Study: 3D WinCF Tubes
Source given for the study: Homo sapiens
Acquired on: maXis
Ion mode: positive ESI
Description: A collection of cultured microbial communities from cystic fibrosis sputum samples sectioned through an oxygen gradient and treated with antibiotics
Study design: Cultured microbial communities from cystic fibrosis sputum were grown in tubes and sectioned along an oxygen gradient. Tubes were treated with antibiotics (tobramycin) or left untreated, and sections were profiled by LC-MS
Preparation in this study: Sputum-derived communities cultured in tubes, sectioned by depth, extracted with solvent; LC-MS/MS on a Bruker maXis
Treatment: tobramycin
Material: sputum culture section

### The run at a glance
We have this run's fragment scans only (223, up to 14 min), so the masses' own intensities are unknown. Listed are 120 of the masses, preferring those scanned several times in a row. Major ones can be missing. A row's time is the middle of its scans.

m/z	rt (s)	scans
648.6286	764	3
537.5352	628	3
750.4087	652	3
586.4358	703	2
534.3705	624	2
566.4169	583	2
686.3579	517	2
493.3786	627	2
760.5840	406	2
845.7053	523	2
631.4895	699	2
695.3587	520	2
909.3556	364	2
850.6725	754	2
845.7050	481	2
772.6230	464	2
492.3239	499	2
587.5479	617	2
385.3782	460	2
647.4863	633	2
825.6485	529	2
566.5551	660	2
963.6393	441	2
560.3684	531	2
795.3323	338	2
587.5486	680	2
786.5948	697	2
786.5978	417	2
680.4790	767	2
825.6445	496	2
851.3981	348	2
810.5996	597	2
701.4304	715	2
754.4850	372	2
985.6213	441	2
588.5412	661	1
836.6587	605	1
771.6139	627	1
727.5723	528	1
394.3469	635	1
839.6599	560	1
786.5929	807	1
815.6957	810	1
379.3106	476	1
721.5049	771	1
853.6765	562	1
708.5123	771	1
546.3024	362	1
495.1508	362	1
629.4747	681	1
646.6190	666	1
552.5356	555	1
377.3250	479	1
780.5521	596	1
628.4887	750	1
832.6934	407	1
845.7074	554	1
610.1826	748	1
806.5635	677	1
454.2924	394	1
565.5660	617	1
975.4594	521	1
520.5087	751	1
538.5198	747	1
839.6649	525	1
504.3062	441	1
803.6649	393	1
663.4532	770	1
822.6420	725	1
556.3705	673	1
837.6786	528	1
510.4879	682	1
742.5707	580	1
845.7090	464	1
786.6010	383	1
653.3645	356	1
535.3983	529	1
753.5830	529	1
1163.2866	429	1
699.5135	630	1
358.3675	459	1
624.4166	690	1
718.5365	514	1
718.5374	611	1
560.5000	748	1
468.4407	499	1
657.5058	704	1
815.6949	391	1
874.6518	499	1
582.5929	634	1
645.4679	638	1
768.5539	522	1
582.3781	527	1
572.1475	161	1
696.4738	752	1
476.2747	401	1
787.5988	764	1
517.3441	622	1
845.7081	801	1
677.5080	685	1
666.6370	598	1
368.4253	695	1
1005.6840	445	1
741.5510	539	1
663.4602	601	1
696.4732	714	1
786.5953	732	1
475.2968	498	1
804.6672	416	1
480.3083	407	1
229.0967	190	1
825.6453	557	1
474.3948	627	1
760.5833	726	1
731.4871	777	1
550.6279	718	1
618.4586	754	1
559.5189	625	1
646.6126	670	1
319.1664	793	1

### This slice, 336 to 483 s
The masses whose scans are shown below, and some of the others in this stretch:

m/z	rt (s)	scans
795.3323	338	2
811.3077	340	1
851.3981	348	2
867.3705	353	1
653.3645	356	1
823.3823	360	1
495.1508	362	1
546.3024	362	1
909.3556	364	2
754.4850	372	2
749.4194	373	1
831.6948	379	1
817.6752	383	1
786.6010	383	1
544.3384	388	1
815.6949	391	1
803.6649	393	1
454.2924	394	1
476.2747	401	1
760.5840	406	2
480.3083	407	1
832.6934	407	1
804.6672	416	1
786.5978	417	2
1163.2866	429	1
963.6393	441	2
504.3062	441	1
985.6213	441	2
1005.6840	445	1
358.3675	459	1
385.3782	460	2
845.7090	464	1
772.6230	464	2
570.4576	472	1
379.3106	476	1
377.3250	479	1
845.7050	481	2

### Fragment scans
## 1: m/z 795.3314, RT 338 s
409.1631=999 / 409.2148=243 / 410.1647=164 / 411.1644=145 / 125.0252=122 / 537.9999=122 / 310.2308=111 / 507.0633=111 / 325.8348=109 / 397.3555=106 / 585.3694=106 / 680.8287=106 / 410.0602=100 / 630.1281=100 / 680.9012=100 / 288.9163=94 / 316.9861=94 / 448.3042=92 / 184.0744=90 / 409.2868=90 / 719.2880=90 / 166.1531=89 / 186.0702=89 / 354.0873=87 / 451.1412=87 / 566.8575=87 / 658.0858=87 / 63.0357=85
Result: Best ion formula, uncertain: C44H52NaO12+. This ion alone may not settle the call. Estimated probability 0.70.
Peak formulas, by exact mass:
- m/z 507.0633 C27H16NaO9+

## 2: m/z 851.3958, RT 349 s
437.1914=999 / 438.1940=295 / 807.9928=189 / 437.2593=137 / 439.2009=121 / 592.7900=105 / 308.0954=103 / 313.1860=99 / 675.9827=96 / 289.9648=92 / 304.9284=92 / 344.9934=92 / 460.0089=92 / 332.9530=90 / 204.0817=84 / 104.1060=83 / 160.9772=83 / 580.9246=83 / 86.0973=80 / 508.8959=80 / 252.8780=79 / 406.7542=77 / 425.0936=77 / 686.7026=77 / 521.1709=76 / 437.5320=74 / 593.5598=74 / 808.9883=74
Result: Best ion formula, uncertain: C48H60NaO12+. This scan alone may not settle the call. Estimated probability 0.70.
Peak formulas, by exact mass:
- m/z 313.1860 C13H29O8+

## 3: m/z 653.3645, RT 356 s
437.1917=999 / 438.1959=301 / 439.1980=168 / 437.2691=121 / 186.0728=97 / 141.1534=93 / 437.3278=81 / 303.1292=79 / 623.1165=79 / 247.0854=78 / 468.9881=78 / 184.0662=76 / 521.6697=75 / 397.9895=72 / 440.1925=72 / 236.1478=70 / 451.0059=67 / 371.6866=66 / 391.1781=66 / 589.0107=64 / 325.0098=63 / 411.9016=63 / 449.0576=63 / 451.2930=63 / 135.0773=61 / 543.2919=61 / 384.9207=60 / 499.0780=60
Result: Best ion formula, uncertain: C36H54NaO9+. Estimated probability 0.57. Likely class: Steroids and steroid derivatives.
Peak formulas, by exact mass:
- m/z 135.0773 C7H12NaO+
- m/z 437.1917 C24H30NaO6+
- m/z 437.2691 C28H37O4+
- m/z 437.3278 C26H45O5+
- m/z 439.1980 C22H31O9+

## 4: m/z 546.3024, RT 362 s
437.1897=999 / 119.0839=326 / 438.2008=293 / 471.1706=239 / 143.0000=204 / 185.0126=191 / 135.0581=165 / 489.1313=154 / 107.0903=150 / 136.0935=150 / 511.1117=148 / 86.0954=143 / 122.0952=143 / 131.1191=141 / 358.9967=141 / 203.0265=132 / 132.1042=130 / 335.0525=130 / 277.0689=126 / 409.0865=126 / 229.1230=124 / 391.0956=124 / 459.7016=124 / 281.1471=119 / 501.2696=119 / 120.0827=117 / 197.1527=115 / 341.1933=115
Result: By mass alone: 86.0954 C5H12N+. No formula scored well. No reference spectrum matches.

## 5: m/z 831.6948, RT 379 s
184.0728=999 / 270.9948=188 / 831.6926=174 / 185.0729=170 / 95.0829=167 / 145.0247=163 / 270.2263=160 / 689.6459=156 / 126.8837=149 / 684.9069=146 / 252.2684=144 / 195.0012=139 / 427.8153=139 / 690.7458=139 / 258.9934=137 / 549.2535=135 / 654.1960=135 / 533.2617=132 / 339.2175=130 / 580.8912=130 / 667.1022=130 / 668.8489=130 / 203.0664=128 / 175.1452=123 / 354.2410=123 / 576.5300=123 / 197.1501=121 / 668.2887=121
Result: Best ion formula, uncertain: C47H96N2O7P+. This scan alone may not settle the call.

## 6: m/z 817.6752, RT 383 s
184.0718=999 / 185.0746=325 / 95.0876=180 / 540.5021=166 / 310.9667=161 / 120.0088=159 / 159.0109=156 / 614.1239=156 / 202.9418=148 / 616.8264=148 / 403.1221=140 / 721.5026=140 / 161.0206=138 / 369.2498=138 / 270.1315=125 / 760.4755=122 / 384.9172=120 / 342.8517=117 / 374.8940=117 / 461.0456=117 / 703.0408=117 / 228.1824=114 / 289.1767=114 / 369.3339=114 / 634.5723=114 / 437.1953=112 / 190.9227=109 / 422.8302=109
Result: Best ion formula, uncertain: C46H94N2O7P+. This scan alone may not settle the call.

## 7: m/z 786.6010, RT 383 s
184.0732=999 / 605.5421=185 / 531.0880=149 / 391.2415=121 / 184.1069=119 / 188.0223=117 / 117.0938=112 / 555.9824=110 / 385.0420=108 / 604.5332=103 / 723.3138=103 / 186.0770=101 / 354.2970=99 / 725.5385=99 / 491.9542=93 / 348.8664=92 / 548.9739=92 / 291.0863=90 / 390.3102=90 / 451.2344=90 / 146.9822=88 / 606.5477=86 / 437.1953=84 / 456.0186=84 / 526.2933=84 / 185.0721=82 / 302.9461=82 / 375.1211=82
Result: Best ion formula, uncertain: C44H85NO8P+. Estimated probability 0.74. Likely class: Glycerophospholipids.
Peak formulas, by exact mass:
- m/z 354.2970 C21H40NO3+
- m/z 390.3102 C21H45NO3P+

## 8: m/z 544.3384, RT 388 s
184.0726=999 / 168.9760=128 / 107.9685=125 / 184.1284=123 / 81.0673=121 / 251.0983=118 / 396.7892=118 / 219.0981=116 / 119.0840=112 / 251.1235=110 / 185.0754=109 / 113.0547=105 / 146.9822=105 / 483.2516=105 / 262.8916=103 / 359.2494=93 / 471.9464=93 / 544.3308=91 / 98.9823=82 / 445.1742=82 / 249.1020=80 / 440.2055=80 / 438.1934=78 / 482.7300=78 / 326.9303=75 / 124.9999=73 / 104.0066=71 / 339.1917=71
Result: Likely formula C28H50NO7P ([M+H]+, ion C28H51NO7P+).

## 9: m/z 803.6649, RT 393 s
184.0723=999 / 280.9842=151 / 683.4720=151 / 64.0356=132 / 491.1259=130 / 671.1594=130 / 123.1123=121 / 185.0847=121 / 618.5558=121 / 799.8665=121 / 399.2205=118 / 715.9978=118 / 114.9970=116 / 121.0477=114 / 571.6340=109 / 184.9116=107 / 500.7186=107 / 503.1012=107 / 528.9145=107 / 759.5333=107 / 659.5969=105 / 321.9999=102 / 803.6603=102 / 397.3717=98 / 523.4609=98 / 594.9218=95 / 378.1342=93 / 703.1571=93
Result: A weak lead: SM 40:0;O4, C45H93N2O8P, [M+H-H2O]+.

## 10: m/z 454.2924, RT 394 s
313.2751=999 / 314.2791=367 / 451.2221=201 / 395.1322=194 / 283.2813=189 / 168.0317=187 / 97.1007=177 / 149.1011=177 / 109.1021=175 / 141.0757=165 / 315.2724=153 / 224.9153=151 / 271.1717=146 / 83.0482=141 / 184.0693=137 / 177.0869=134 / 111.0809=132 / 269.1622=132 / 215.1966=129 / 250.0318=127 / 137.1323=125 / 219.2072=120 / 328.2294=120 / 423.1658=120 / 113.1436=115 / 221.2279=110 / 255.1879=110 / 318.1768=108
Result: Best ion formula, uncertain: C21H45NO7P+.

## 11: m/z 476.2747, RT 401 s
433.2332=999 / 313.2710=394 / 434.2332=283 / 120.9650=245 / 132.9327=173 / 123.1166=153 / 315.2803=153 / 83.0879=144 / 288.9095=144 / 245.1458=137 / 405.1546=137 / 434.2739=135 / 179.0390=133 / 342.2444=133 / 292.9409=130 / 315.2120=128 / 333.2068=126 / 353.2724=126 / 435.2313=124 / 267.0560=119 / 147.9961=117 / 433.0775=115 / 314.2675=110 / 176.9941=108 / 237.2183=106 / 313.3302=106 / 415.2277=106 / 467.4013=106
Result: Likely the lipid LPE 16:0 (C21H44NO7P, [M+Na]+). Estimated probability 0.74.
Peak formulas, by exact mass:
- m/z 123.1166 C9H15+
- m/z 237.2183 C14H30NaO+
- m/z 313.2710 C19H37O3+
- m/z 314.2675 C18H36NO3+
- m/z 333.2068 C20H29O4+
- m/z 433.2332 C19H39NaO7P+ (loss of C2H5N)

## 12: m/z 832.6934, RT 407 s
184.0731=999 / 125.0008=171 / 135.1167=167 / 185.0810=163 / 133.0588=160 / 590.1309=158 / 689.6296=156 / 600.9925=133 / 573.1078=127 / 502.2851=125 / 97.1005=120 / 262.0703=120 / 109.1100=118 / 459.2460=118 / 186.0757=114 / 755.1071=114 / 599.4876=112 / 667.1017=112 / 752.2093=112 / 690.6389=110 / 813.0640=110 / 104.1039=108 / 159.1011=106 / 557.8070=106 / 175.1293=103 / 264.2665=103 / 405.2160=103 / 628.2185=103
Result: Best ion formula, uncertain: C47H96N2O7P+. The selected precursor is its M+1 isotope peak.

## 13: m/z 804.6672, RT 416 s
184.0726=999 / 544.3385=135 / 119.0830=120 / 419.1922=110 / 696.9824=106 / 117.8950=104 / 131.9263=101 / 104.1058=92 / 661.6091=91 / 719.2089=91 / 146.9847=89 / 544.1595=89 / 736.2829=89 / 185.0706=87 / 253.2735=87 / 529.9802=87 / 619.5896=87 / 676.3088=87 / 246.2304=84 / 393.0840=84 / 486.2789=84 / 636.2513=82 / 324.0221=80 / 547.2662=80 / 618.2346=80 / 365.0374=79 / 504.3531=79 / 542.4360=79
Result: Best ion formula, uncertain: C45H92N2O7P+.

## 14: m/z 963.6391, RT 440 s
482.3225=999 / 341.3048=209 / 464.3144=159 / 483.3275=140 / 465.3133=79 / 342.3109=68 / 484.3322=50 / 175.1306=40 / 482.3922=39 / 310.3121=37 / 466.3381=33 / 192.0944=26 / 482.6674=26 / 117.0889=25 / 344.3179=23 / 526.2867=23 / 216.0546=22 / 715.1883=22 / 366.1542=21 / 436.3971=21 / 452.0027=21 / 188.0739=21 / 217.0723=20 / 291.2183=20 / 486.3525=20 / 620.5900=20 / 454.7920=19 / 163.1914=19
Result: Best ion formula, uncertain: C46H97N2O14P2+. This scan alone may not settle the call. Estimated probability 0.70.

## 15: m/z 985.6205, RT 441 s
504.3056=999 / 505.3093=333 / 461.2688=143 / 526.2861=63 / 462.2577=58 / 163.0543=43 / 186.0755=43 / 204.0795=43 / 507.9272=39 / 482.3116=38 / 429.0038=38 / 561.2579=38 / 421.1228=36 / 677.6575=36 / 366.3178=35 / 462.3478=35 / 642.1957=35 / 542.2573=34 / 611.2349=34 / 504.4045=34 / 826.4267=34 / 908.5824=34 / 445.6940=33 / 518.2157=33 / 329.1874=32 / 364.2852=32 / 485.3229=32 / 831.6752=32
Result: Best ion formula, uncertain: C46H96N2NaO14P2+. This scan alone may not settle the call. Estimated probability 0.77.
Peak formulas, by exact mass:
- m/z 186.0755 C8H12NO4+
- m/z 204.0795 C15H10N+

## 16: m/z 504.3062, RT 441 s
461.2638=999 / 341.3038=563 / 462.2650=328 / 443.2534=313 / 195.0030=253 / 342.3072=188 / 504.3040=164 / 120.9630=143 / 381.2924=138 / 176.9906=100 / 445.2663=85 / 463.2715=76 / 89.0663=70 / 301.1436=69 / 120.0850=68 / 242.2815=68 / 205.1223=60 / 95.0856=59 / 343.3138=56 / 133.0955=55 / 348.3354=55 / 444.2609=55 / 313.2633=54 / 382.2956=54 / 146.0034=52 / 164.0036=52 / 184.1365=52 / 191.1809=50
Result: A weak lead: LPE 18:0, C23H48NO7P, [M+Na]+. Estimated probability 0.61.
Peak formulas, by exact mass:
- m/z 95.0856 C7H11+
- m/z 176.9906 C3H7NaO5P+
- m/z 205.1223 C13H17O2+
- m/z 242.2815 C16H36N+
- m/z 341.3038 C21H41O3+
- m/z 443.2534 C21H41NaO6P+ (loss of C2H7NO)
- m/z 461.2638 C21H43NaO7P+ (loss of C2H5N)
- m/z 504.3040 precursor

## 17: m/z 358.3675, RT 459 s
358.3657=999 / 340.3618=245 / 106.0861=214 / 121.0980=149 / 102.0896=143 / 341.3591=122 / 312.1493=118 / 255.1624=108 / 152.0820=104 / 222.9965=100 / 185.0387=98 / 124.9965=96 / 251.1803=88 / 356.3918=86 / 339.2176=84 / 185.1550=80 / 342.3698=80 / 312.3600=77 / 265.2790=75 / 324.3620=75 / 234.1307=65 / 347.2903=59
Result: Best ion formula, uncertain: C22H48NO2+. This scan alone may not settle the call.

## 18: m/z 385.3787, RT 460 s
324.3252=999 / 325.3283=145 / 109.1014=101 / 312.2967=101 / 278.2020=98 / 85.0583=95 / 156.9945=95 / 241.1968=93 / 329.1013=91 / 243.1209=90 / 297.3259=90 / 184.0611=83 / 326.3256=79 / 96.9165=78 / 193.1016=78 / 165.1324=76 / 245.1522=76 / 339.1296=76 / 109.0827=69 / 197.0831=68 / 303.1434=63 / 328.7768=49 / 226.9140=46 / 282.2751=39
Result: Best ion formula, uncertain: C23H49N2O2+. This scan alone may not settle the call. Estimated probability 0.71.
Ranked candidates for C23H48N2O2 [M+H]+:
- N,N-dimethyl-3-(octadecanoylamino)propan-1-amine oxide, CCCCCCCCCCCCCCCCCC(=O)NCCC[N+](C)(C)[O-], p=0.31
- none of these, p=0.69
Peak formulas, by exact mass:
- m/z 109.1014 C8H13+
- m/z 297.3259 C19H41N2+ (loss of C4H8O2)
- m/z 324.3252 C21H42NO+ (loss of C2H7NO)

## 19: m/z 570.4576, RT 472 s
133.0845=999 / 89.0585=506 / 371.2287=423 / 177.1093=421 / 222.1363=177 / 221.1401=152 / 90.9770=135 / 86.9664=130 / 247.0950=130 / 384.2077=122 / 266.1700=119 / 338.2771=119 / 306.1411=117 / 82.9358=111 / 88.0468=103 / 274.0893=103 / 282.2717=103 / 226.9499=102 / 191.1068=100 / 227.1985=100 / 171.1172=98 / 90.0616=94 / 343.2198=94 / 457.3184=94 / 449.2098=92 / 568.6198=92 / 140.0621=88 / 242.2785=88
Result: Best ion formula, uncertain: C29H64NO9+. Estimated probability 0.57.
Ranked candidates for C29H60O9 [M+NH4]+:
- CCCCCCCCCCCCCOCCOCCOCCOCCOCCOCCOCCOCCO, p=0.19
- CC(C)CCCCCCCCCCOCCOCCOCCOCCOCCOCCOCCOCCO, p=0.05
- none of these, p=0.76
Peak formulas, by exact mass:
- m/z 89.0585 C4H9O2+
- m/z 133.0845 C6H13O3+
- m/z 171.1172 C13H15+
- m/z 191.1068 C12H15O2+
- m/z 227.1985 C14H27O2+
- m/z 371.2287 C16H35O9+

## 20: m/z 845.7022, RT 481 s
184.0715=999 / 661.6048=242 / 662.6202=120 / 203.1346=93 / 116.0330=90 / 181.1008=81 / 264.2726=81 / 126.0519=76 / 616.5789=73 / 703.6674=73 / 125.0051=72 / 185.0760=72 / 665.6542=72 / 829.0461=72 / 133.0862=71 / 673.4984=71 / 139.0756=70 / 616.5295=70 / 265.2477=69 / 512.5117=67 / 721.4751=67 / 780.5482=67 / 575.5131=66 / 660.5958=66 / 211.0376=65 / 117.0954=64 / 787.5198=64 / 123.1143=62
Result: A weak lead: PC O-40:2, C48H94NO7P, [M+NH4]+. This scan alone may not settle the call. Estimated probability 0.65.
Peak formulas, by exact mass:
- m/z 116.0330 C4H6NO3+
- m/z 139.0756 C8H11O2+
- m/z 181.1008 C14H13+
- m/z 575.5131 C34H72O4P+
- m/z 616.5789 C37H79NO3P+

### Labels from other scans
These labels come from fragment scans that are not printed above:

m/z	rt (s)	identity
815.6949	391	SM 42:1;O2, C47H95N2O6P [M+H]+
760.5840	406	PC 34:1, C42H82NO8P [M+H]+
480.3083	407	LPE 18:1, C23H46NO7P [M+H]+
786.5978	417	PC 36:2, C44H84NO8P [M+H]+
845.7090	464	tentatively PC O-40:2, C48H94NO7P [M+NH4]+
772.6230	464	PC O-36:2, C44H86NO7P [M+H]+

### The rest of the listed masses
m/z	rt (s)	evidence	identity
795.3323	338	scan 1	tentatively C44H52NaO12+
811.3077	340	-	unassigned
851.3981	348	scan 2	tentatively C48H60NaO12+
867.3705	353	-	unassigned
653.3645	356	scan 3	tentatively C36H54NaO9+
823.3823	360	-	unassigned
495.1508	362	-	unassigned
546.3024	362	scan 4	unassigned
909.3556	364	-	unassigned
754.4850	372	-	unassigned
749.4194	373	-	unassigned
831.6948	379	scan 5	tentatively C47H96N2O7P+
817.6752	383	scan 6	tentatively C46H94N2O7P+
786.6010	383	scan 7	tentatively C44H85NO8P+
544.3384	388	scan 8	probably C28H50NO7P [M+H]+
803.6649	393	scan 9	tentatively SM 40:0;O4, C45H93N2O8P [M+H-H2O]+
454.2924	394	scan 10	tentatively C21H45NO7P+
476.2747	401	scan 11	likely LPE 16:0, C21H44NO7P [M+Na]+
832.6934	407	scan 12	perhaps an isotope peak of C47H96N2O7P+
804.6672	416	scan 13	perhaps an isotope peak of C45H92N2O7P+
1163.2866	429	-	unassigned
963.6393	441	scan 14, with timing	probably [2M+H]+ of the molecule that gives 504.3062 (tentatively LPE 18:0)
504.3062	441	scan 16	tentatively LPE 18:0, C23H48NO7P [M+Na]+
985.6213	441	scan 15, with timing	probably [2M+Na]+ of the molecule that gives 504.3062 (tentatively LPE 18:0)
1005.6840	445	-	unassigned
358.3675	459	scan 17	tentatively C22H48NO2+
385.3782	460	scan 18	tentatively C23H49N2O2+
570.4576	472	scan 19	tentatively C29H64NO9+
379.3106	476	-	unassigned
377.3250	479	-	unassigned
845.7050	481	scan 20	tentatively PC O-40:2, C48H94NO7P [M+NH4]+

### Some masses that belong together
- At 441 s, 3 masses probably come from one molecule, tentatively LPE 18:0 (C23H48NO7P): 504.3062 [M+Na]+, 963.6393 [2M+H]+ and 985.6213 [2M+Na]+.